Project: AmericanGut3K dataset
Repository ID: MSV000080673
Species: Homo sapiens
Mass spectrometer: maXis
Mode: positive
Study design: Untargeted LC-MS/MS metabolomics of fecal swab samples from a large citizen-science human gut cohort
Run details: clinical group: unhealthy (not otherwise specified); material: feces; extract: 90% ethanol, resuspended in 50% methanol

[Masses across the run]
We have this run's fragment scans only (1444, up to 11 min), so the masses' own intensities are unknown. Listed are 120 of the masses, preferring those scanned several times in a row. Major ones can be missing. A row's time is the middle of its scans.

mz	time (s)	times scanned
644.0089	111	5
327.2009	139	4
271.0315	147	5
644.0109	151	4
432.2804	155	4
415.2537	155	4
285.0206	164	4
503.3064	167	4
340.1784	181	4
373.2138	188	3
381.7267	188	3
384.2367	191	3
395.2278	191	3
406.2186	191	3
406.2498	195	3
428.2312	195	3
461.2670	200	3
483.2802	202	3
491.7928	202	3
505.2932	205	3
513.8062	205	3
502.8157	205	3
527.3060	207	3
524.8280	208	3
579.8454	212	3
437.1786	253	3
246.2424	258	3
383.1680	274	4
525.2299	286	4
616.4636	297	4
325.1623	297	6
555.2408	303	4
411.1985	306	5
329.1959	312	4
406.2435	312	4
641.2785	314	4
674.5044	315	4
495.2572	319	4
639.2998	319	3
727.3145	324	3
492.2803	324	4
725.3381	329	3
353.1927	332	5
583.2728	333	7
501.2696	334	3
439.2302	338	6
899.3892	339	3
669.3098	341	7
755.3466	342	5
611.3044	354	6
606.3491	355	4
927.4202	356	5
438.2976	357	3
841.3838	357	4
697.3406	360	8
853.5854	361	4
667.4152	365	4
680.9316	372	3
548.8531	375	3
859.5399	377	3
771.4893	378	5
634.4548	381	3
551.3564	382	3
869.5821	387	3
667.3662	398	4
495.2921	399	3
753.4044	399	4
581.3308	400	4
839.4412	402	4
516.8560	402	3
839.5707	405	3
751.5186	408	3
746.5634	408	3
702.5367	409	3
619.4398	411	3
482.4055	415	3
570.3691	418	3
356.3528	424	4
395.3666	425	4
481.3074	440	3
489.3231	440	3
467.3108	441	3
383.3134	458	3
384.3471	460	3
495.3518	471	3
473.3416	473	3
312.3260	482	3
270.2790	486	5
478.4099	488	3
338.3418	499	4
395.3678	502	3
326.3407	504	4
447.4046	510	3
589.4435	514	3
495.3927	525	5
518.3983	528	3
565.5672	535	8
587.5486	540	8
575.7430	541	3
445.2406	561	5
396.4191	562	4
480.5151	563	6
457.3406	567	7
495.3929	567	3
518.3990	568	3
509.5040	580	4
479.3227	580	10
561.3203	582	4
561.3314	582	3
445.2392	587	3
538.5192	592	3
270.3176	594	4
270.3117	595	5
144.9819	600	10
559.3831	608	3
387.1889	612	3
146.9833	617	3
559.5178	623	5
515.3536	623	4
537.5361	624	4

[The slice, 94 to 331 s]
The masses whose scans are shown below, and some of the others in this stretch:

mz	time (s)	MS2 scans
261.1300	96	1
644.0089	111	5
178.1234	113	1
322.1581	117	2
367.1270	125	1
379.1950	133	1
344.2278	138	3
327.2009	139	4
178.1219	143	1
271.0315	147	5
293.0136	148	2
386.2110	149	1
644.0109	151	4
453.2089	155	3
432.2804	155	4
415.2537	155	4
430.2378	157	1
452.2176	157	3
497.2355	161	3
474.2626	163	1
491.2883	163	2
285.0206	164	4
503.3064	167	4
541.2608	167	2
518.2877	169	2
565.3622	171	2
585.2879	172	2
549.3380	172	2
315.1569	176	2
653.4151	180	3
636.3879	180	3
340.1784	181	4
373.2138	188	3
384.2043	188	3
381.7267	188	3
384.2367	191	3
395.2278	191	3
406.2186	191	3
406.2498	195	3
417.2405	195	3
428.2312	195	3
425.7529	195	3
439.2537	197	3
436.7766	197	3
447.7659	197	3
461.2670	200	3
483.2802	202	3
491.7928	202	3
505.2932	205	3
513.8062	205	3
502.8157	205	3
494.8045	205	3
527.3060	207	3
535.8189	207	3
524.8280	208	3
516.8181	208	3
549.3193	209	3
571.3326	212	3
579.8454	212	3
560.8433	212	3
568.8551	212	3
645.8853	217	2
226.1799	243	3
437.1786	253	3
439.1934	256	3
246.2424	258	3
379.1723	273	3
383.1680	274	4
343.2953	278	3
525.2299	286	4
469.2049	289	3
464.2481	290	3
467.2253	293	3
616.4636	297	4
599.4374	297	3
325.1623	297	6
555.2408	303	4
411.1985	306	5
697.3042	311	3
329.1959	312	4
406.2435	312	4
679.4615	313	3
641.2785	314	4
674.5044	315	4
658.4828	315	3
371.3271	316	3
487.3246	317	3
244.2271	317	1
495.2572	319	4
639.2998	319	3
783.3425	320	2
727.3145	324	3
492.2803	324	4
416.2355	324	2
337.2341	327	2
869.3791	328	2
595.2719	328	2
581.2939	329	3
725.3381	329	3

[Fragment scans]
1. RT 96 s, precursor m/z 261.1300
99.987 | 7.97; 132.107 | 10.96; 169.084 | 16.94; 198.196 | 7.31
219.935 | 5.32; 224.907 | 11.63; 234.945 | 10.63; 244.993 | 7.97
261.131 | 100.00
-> Best ion formula, uncertain: C10H22NaO6+. Another ion of the same compound would help confirm this.

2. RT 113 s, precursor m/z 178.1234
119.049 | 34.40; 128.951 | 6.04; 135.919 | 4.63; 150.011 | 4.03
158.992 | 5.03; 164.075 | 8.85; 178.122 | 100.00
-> The ion is C11H16NO+. A better scan would help confirm this. (p = 0.97).
Assigned peaks:
m/z 119.049 C8H7O+ (loss of C3H9N)
m/z 178.122 precursor
Chance of each structure for C11H16NO [M]+:
8% (2-formylphenyl)methyl-trimethylazanium, C[N+](C)(C)Cc1ccccc1C=O
6% trimethyl-(4-methylbenzoyl)azanium, Cc1ccc(C(=O)[N+](C)(C)C)cc1
5% trimethyl(phenacyl)azanium, C[N+](C)(C)CC(=O)c1ccccc1
81% not listed

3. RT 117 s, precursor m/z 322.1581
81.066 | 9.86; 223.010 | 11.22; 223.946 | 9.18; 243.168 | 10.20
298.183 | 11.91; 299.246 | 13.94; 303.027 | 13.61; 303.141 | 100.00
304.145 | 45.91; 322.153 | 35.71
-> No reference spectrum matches. Tentative formulas, best first: C16H24N3O2S+ 0.15.

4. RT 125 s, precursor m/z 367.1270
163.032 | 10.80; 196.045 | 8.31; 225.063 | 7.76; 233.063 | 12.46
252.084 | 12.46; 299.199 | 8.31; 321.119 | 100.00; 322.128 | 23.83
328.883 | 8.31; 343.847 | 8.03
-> Best ion formula, uncertain: C18H18F3N2O3+. (p = 0.54).
Assigned peaks:
m/z 163.032 C2H6F3N2O3+
m/z 225.063 C11H8F3N2+ (loss of C7H10O3)
m/z 321.119 C17H16F3N2O+ (loss of CH2O2)
m/z 322.128 C17H17F3N2O+•

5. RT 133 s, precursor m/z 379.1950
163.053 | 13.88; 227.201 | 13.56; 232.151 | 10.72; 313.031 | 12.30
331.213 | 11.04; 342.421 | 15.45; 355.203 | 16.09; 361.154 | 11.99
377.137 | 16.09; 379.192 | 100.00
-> Best ion formula, uncertain: C16H28N4NaO5+. Another ion of the same compound would help confirm this.

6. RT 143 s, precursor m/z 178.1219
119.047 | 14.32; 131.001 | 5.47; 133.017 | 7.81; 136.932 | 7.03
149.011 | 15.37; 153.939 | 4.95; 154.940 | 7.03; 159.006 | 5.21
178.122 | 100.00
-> The ion is C11H16NO+. A better scan would help confirm this.

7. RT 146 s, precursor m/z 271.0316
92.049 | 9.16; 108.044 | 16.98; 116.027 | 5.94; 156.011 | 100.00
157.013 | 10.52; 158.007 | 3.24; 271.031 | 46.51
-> Level 2: sulfamethizole | C9H10N4O2S2 | [M+H]+ | Cc1nnc(NS(=O)(=O)c2ccc(N)cc2)s1. Belongs to Benzenoids > Benzene and substituted derivatives.
Assigned peaks:
m/z 92.049 C6H6N+ (piece *c1ccc(N)cc1)
m/z 108.044 C6H6NO+ (loss of C3H5N3OS2)
m/z 116.027 C3H6N3S+ (loss of C6H5NO2S)
m/z 156.011 C6H6NO2S+ (piece *S(=O)(=O)c1ccc(N)cc1)
m/z 271.031 precursor

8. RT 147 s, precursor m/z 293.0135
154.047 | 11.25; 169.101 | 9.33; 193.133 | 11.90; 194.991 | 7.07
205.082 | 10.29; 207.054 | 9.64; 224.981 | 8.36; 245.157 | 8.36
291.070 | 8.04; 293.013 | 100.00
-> Elutes with scan 7, and together they fit one molecule, C9H10N4O2S2, as [M+H]+ there and [M+Na]+ here. So this ion is probably C9H10N4NaO2S2+.

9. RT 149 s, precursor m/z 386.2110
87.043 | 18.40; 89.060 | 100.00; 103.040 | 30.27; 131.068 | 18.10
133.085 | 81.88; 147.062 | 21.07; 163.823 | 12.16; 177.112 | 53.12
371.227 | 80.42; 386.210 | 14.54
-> Likely magnesium adduct ion: MgC13H34N2O9+. (p = 0.74)

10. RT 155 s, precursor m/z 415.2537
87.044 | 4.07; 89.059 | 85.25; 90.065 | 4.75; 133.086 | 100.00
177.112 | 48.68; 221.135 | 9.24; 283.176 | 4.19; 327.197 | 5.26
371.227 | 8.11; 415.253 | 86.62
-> Putatively Nonaethylene glycol (C18H38O10, [M+H]+): OCCOCCOCCOCCOCCOCCOCCOCCOCCO.
Assigned peaks:
m/z 87.044 C4H7O2+
m/z 89.059 C4H9O2+ (piece *CCOCCO)
m/z 133.086 C6H13O3+ (piece *CCOCCOCCO)
m/z 283.176 C12H27O7+ (piece *OCCOCCOCCOCCOCCOCCO)
m/z 371.227 C16H35O9+ (loss of C2H4O)
m/z 415.253 precursor

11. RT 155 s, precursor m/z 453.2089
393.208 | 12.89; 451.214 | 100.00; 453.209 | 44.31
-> Elutes with scan 10, and the two masses fit one molecule, C18H38O10, as [M+H]+ there and [M+K]+ here. The ion is then C18H38KO10+.

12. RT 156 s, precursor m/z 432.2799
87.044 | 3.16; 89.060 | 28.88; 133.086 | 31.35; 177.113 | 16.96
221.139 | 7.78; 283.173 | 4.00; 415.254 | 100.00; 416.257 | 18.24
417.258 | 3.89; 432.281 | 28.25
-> Appears at about the same time as scan 10, and together they fit one molecule, C18H38O10, as [M+H]+ there and [M+NH4]+ here. [M+NH4]+ of C18H38O10, probably Nonaethylene glycol, OCCOCCOCCOCCOCCOCCOCCOCCOCCO. (p = 0.86). Likely class: Organooxygen compounds.
Assigned peaks:
m/z 89.060 C4H9O2+ (piece *CCOCCO)
m/z 133.086 C6H13O3+ (piece *CCOCCOCCO)
m/z 221.139 C10H21O5+ (piece *CCOCCOCCOCCOCCO)
m/z 415.254 C18H39O10+ (loss of NH3)
m/z 432.281 precursor
Chance of each structure for C18H38O10 [M+NH4]+:
86% Nonaethylene glycol, OCCOCCOCCOCCOCCOCCOCCOCCOCCO
14% not listed

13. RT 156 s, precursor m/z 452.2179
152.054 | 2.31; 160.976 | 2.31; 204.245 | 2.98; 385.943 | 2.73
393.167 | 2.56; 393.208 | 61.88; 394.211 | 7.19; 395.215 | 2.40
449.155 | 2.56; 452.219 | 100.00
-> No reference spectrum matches. Tentative formulas, best first: C25H30N3O5+ 0.36.

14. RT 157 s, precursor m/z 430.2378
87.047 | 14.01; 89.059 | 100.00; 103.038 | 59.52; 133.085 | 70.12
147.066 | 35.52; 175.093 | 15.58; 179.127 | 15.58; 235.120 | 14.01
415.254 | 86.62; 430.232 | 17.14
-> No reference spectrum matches. No confident formula. By mass alone: 103.038 C4H7O3+, 89.059 C4H9O2+. Possible markers: 89.059 (polyethylene glycol unit).

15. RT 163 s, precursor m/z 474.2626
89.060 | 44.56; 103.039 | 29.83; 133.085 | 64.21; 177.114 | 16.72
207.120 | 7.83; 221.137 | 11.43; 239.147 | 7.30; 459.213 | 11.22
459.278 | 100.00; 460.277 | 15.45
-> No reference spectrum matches. No confident formula. By mass alone: 103.039 C4H7O3+, 89.060 C4H9O2+. Possible markers: 89.060 (polyethylene glycol unit).

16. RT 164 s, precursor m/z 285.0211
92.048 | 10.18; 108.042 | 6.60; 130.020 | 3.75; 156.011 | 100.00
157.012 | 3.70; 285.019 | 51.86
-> Likely Sulfachloropyridazine, Nc1ccc(S(=O)(=O)Nc2ccc(Cl)nn2)cc1 or a close isomer (C10H9ClN4O2S, [M+H]+). (p = 0.81). Likely class: Benzene and substituted derivatives. A better scan would help confirm this.
Assigned peaks:
m/z 156.011 C6H6NO2S+ (loss of C4H4ClN3)
m/z 285.019 precursor

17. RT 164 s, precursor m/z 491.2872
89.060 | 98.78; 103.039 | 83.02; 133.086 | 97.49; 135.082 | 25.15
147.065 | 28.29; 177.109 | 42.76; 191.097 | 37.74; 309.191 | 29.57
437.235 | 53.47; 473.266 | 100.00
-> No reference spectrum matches. No confident formula. By mass alone: 133.086 C6H13O3+, 103.039 C4H7O3+, 89.060 C4H9O2+. Possible markers: 133.086 (polyethylene glycol unit), 89.060 (polyethylene glycol unit).

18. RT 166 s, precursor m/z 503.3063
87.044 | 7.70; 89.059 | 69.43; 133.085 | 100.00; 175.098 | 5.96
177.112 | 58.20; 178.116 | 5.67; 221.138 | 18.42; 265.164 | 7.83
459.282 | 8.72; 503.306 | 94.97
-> Neutral formula C22H46O12 ([M+H]+); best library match undecaethylene glycol, SMILES OCCOCCOCCOCCOCCOCCOCCOCCOCCOCCOCCO. Compound class: Organic oxygen compounds / Organooxygen compounds.
Assigned peaks:
m/z 87.044 C4H7O2+
m/z 89.059 C4H9O2+ (piece *CCOCCO)
m/z 133.085 C6H13O3+ (piece *CCOCCOCCO)
m/z 221.138 C10H21O5+ (piece *CCOCCOCCOCCOCCO)
m/z 265.164 C12H25O6+ (piece *CCOCCOCCOCCOCCOCCO)
m/z 503.306 precursor

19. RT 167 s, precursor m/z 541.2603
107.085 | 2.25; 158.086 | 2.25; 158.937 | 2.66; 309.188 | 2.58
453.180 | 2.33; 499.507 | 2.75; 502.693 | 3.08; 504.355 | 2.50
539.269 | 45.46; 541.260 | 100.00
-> Elutes with scan 18, and together they fit one molecule, C22H46O12, as [M+H]+ there and [M+K]+ here. The ion is then C22H46KO12+.

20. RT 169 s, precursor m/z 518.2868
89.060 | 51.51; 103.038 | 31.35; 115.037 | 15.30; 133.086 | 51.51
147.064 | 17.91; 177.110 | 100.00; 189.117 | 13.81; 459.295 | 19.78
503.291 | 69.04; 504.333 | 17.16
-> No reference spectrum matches. No confident formula. By mass alone: 103.038 C4H7O3+, 89.060 C4H9O2+. Possible markers: 89.060 (polyethylene glycol unit).

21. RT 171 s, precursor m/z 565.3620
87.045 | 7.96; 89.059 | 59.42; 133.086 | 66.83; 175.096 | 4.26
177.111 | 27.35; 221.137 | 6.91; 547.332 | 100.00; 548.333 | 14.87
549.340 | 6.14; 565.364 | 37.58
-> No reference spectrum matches. No confident formula. By mass alone: 89.059 C4H9O2+, 87.045 C4H7O2+. Possible markers: 89.059 (polyethylene glycol unit).

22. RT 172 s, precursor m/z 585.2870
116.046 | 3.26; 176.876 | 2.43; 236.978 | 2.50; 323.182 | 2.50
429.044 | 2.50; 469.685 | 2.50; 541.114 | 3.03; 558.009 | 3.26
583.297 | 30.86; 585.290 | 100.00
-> Best ion formula, uncertain: C24H50KO13+. A better scan would help confirm this.

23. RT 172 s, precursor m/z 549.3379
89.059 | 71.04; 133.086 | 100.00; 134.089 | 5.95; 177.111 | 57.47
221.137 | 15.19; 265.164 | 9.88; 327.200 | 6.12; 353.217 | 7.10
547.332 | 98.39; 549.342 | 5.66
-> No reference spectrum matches. No confident formula. By mass alone: 133.086 C6H13O3+, 89.059 C4H9O2+. Possible markers: 133.086 (polyethylene glycol unit), 89.059 (polyethylene glycol unit).

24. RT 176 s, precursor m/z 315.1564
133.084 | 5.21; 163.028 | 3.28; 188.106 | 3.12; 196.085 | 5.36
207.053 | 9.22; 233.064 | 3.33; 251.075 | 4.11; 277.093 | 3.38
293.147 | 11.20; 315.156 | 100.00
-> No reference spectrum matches. No confident formula.

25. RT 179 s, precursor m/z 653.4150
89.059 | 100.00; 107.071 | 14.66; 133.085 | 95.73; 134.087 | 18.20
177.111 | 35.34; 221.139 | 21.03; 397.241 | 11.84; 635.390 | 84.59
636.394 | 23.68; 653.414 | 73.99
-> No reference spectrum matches. No confident formula. By mass alone: 107.071 C4H11O3+, 89.059 C4H9O2+. Possible markers: 89.059 (polyethylene glycol unit).

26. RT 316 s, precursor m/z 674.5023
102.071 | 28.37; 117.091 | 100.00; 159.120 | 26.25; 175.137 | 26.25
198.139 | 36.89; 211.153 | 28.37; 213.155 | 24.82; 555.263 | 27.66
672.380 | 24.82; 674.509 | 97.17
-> The ion is C33H72NO12+. A better scan would help confirm this.

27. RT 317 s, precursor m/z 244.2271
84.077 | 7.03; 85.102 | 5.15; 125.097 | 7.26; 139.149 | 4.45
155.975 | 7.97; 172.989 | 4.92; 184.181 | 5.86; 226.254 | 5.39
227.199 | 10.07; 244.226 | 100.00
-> The ion is C14H30NO2+.

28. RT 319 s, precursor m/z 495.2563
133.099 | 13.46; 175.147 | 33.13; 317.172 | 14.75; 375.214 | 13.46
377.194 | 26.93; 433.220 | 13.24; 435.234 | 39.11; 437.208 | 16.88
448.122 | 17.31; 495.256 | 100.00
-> Best ion formula, uncertain: C24H40NaO9+. A better scan would help confirm this. (p = 0.80).
Assigned peaks:
m/z 175.147 C13H19+
m/z 317.172 C17H26NaO4+ (loss of C7H14O5)
m/z 435.234 C22H36NaO7+ (loss of C2H4O2)
m/z 495.256 precursor

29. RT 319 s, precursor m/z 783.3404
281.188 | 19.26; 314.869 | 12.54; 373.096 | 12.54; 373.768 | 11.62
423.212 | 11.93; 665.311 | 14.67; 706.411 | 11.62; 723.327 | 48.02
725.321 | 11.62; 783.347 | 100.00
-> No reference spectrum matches. No confident formula.

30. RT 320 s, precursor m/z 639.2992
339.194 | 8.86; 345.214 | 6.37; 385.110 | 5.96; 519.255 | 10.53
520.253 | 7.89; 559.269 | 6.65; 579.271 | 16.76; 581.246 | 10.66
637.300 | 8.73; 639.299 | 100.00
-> Best ion formula, uncertain: C30H48NaO13+. A better scan would help confirm this.

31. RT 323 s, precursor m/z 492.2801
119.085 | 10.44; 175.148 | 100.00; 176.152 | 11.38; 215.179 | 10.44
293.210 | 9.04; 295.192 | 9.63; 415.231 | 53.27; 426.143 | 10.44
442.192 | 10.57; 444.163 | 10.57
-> Likely formula C23H38O10 ([M+NH4]+, ion C23H42NO10+). A better scan would help confirm this. (p = 0.87).
Assigned peaks:
m/z 119.085 C9H11+
m/z 175.148 C13H19+
m/z 215.179 C16H23+
m/z 293.210 C18H29O3+ (loss of C5H13NO7)
m/z 415.231 C21H35O8+ (loss of C2H7NO2)

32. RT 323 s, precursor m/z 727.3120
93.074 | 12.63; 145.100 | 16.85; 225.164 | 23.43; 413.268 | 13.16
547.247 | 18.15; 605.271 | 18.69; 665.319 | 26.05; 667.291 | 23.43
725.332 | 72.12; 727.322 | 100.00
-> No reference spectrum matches. No confident formula. Mass differences fit C2H4O2 to 667.291, C6H12O6 to 547.247. By mass alone: 145.100 C11H13+.

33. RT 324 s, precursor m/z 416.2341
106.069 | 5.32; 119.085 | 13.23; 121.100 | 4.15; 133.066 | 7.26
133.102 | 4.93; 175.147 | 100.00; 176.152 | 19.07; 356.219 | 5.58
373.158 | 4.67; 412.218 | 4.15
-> Likely formula C23H33N3O2S ([M+H]+, ion C23H34N3O2S+). (p = 0.73).
Assigned peaks:
m/z 106.069 C4H12NS+
m/z 119.085 C9H11+
m/z 121.100 C9H13+
m/z 133.102 C10H13+
m/z 175.147 C13H19+
Chance of each structure for C23H33N3O2S [M+H]+:
53% Cc1cc(C(C)(C)C)cc(C)c1CN1CCN(c2ccc(S(N)(=O)=O)cc2)CC1
47% not listed

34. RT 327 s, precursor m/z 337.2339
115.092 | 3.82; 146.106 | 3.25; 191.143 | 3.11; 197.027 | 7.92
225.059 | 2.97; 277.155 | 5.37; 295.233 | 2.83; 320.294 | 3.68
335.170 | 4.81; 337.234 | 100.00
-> Best ion formula, uncertain: C18H34NaO4+. A better scan would help confirm this.

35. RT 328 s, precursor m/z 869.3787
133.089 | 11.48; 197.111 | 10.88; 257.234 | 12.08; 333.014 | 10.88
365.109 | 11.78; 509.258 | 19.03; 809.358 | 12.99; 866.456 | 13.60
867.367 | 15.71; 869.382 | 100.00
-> Best ion formula, uncertain: C40H62NaO19+. A better scan would help confirm this. (p = 0.74).
Assigned peaks:
m/z 365.109 C14H21O11+
m/z 869.382 precursor

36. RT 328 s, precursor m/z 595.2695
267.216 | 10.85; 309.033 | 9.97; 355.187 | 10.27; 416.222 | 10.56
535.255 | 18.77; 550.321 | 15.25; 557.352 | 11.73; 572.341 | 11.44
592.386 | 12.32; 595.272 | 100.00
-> Best ion formula, uncertain: C28H44NaO12+. A better scan would help confirm this.

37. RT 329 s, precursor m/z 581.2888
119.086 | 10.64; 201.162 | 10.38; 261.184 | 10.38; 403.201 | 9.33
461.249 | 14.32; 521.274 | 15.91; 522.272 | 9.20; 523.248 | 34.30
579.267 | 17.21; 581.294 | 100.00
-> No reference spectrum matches. No confident formula. By mass alone: 119.086 C9H11+.

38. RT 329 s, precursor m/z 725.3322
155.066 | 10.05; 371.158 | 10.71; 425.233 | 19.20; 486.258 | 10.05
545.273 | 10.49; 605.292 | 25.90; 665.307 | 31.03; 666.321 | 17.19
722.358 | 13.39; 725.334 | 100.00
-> Best ion formula, uncertain: C34H54NaO15+. A better scan would help confirm this.

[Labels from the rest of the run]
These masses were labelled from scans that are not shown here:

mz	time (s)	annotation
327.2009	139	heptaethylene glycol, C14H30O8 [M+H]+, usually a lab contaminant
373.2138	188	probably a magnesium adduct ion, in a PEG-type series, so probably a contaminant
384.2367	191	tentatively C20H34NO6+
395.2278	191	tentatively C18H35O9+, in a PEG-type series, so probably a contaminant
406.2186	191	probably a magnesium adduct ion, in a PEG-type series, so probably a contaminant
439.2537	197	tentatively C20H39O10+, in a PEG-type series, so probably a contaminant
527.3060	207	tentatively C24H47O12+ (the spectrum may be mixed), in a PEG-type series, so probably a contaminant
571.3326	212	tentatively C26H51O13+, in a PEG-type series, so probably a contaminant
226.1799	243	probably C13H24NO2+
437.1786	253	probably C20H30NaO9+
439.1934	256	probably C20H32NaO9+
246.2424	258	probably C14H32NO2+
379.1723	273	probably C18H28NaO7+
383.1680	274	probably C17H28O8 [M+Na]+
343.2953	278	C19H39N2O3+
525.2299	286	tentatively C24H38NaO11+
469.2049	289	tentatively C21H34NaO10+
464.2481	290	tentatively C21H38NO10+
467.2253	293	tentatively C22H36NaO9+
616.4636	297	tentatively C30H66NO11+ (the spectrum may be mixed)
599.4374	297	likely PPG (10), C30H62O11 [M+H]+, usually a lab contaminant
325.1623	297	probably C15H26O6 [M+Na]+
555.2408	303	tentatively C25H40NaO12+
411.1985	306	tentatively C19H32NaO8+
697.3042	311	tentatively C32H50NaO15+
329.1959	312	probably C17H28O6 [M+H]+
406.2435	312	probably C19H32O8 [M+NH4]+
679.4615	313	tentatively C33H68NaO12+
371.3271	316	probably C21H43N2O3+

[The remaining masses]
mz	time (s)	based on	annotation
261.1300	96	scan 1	tentatively C10H22NaO6+
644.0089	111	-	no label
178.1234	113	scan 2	probably C11H16NO+
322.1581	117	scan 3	no label
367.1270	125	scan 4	tentatively C18H18F3N2O3+
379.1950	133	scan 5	tentatively C16H28N4NaO5+
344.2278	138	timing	probably [M+NH4]+ of the molecule that gives 327.2009 (heptaethylene glycol), usually a lab contaminant
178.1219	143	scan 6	probably C11H16NO+
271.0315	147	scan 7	putatively sulfamethizole, C9H10N4O2S2 [M+H]+, often an added standard
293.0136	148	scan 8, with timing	probably [M+Na]+ of the molecule that gives 271.0315 (putatively sulfamethizole), often an added standard
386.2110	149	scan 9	probably a magnesium adduct ion
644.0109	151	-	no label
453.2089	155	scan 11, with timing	probably [M+K]+ of the molecule that gives 415.2537 (putatively Nonaethylene glycol), usually a lab contaminant
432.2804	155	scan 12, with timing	probably [M+NH4]+ of the molecule that gives 415.2537 (putatively Nonaethylene glycol), usually a lab contaminant
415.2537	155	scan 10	putatively Nonaethylene glycol, C18H38O10 [M+H]+, usually a lab contaminant
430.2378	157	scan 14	no label
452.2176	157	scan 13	no label
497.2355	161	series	likely a PEG-type polymer or detergent, in a series with steps of C2H4O
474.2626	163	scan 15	no label
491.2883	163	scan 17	no label
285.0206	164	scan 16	likely Sulfachloropyridazine or an isomer, C10H9ClN4O2S [M+H]+, often an added standard
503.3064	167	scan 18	putatively undecaethylene glycol, C22H46O12 [M+H]+, usually a lab contaminant
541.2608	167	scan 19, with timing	probably [M+K]+ of the molecule that gives 503.3064 (putatively undecaethylene glycol), usually a lab contaminant
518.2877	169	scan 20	no label
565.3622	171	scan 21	no label
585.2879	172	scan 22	tentatively C24H50KO13+, in a PEG-type series, so probably a contaminant
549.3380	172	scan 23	no label
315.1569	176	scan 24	no label
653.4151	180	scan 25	no label
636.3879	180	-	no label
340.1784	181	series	likely a PEG-type polymer or detergent, in a series with steps of C2H4O
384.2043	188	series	likely a PEG-type polymer or detergent, in a series with steps of C2H4O
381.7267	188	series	likely a PEG-type polymer or detergent, in a series with steps of C2H4O
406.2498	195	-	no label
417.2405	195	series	likely a PEG-type polymer or detergent, in a series with steps of C2H4O
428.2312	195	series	likely a PEG-type polymer or detergent, in a series with steps of C2H4O
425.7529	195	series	likely a PEG-type polymer or detergent, in a series with steps of C2H4O
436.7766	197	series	likely a PEG-type polymer or detergent, in a series with steps of C2H4O
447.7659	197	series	likely a PEG-type polymer or detergent, in a series with steps of C2H4O
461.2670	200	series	likely a PEG-type polymer or detergent, in a series with steps of C2H4O
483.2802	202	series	likely a PEG-type polymer or detergent, in a series with steps of C2H4O
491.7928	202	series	likely a PEG-type polymer or detergent, in a series with steps of C2H4O
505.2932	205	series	likely a PEG-type polymer or detergent, in a series with steps of C2H4O
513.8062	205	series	likely a PEG-type polymer or detergent, in a series with steps of C2H4O
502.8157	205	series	likely a PEG-type polymer or detergent, in a series with steps of C2H4O
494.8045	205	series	likely a PEG-type polymer or detergent, in a series with steps of C2H4O
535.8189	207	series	likely a PEG-type polymer or detergent, in a series with steps of C2H4O
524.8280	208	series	likely a PEG-type polymer or detergent, in a series with steps of C2H4O
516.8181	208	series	likely a PEG-type polymer or detergent, in a series with steps of C2H4O
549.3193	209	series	likely a PEG-type polymer or detergent, in a series with steps of C2H4O
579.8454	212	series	likely a PEG-type polymer or detergent, in a series with steps of C2H4O
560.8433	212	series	likely a PEG-type polymer or detergent, in a series with steps of C2H4O
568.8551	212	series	likely a PEG-type polymer or detergent, in a series with steps of C2H4O
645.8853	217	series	likely a PEG-type polymer or detergent, in a series with steps of C2H4O
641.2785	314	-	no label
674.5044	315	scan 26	probably C33H72NO12+
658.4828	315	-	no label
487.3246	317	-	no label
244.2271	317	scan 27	probably C14H30NO2+
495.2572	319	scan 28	tentatively C24H40NaO9+
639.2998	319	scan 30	tentatively C30H48NaO13+
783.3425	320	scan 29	no label
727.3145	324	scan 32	no label
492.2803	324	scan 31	probably C23H38O10 [M+NH4]+
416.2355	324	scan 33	probably C23H33N3O2S [M+H]+
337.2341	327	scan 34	tentatively C18H34NaO4+
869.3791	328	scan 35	tentatively C40H62NaO19+
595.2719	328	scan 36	tentatively C28H44NaO12+
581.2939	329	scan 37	no label
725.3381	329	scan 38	tentatively C34H54NaO15+

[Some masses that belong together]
- At 139 s, 2 masses probably come from one molecule, heptaethylene glycol (C14H30O8), usually a lab contaminant: 327.2009 [M+H]+ and 344.2278 [M+NH4]+.
- At 147 s, 2 masses probably come from one molecule, putatively sulfamethizole (C9H10N4O2S2), often an added standard: 271.0315 [M+H]+ and 293.0136 [M+Na]+.
- At 155 s, 3 masses probably come from one molecule, putatively Nonaethylene glycol (C18H38O10), usually a lab contaminant: 415.2537 [M+H]+, 432.2804 [M+NH4]+ and 453.2089 [M+K]+.
- At 167 s, 2 masses probably come from one molecule, putatively undecaethylene glycol (C22H46O12), usually a lab contaminant: 503.3064 [M+H]+ and 541.2608 [M+K]+.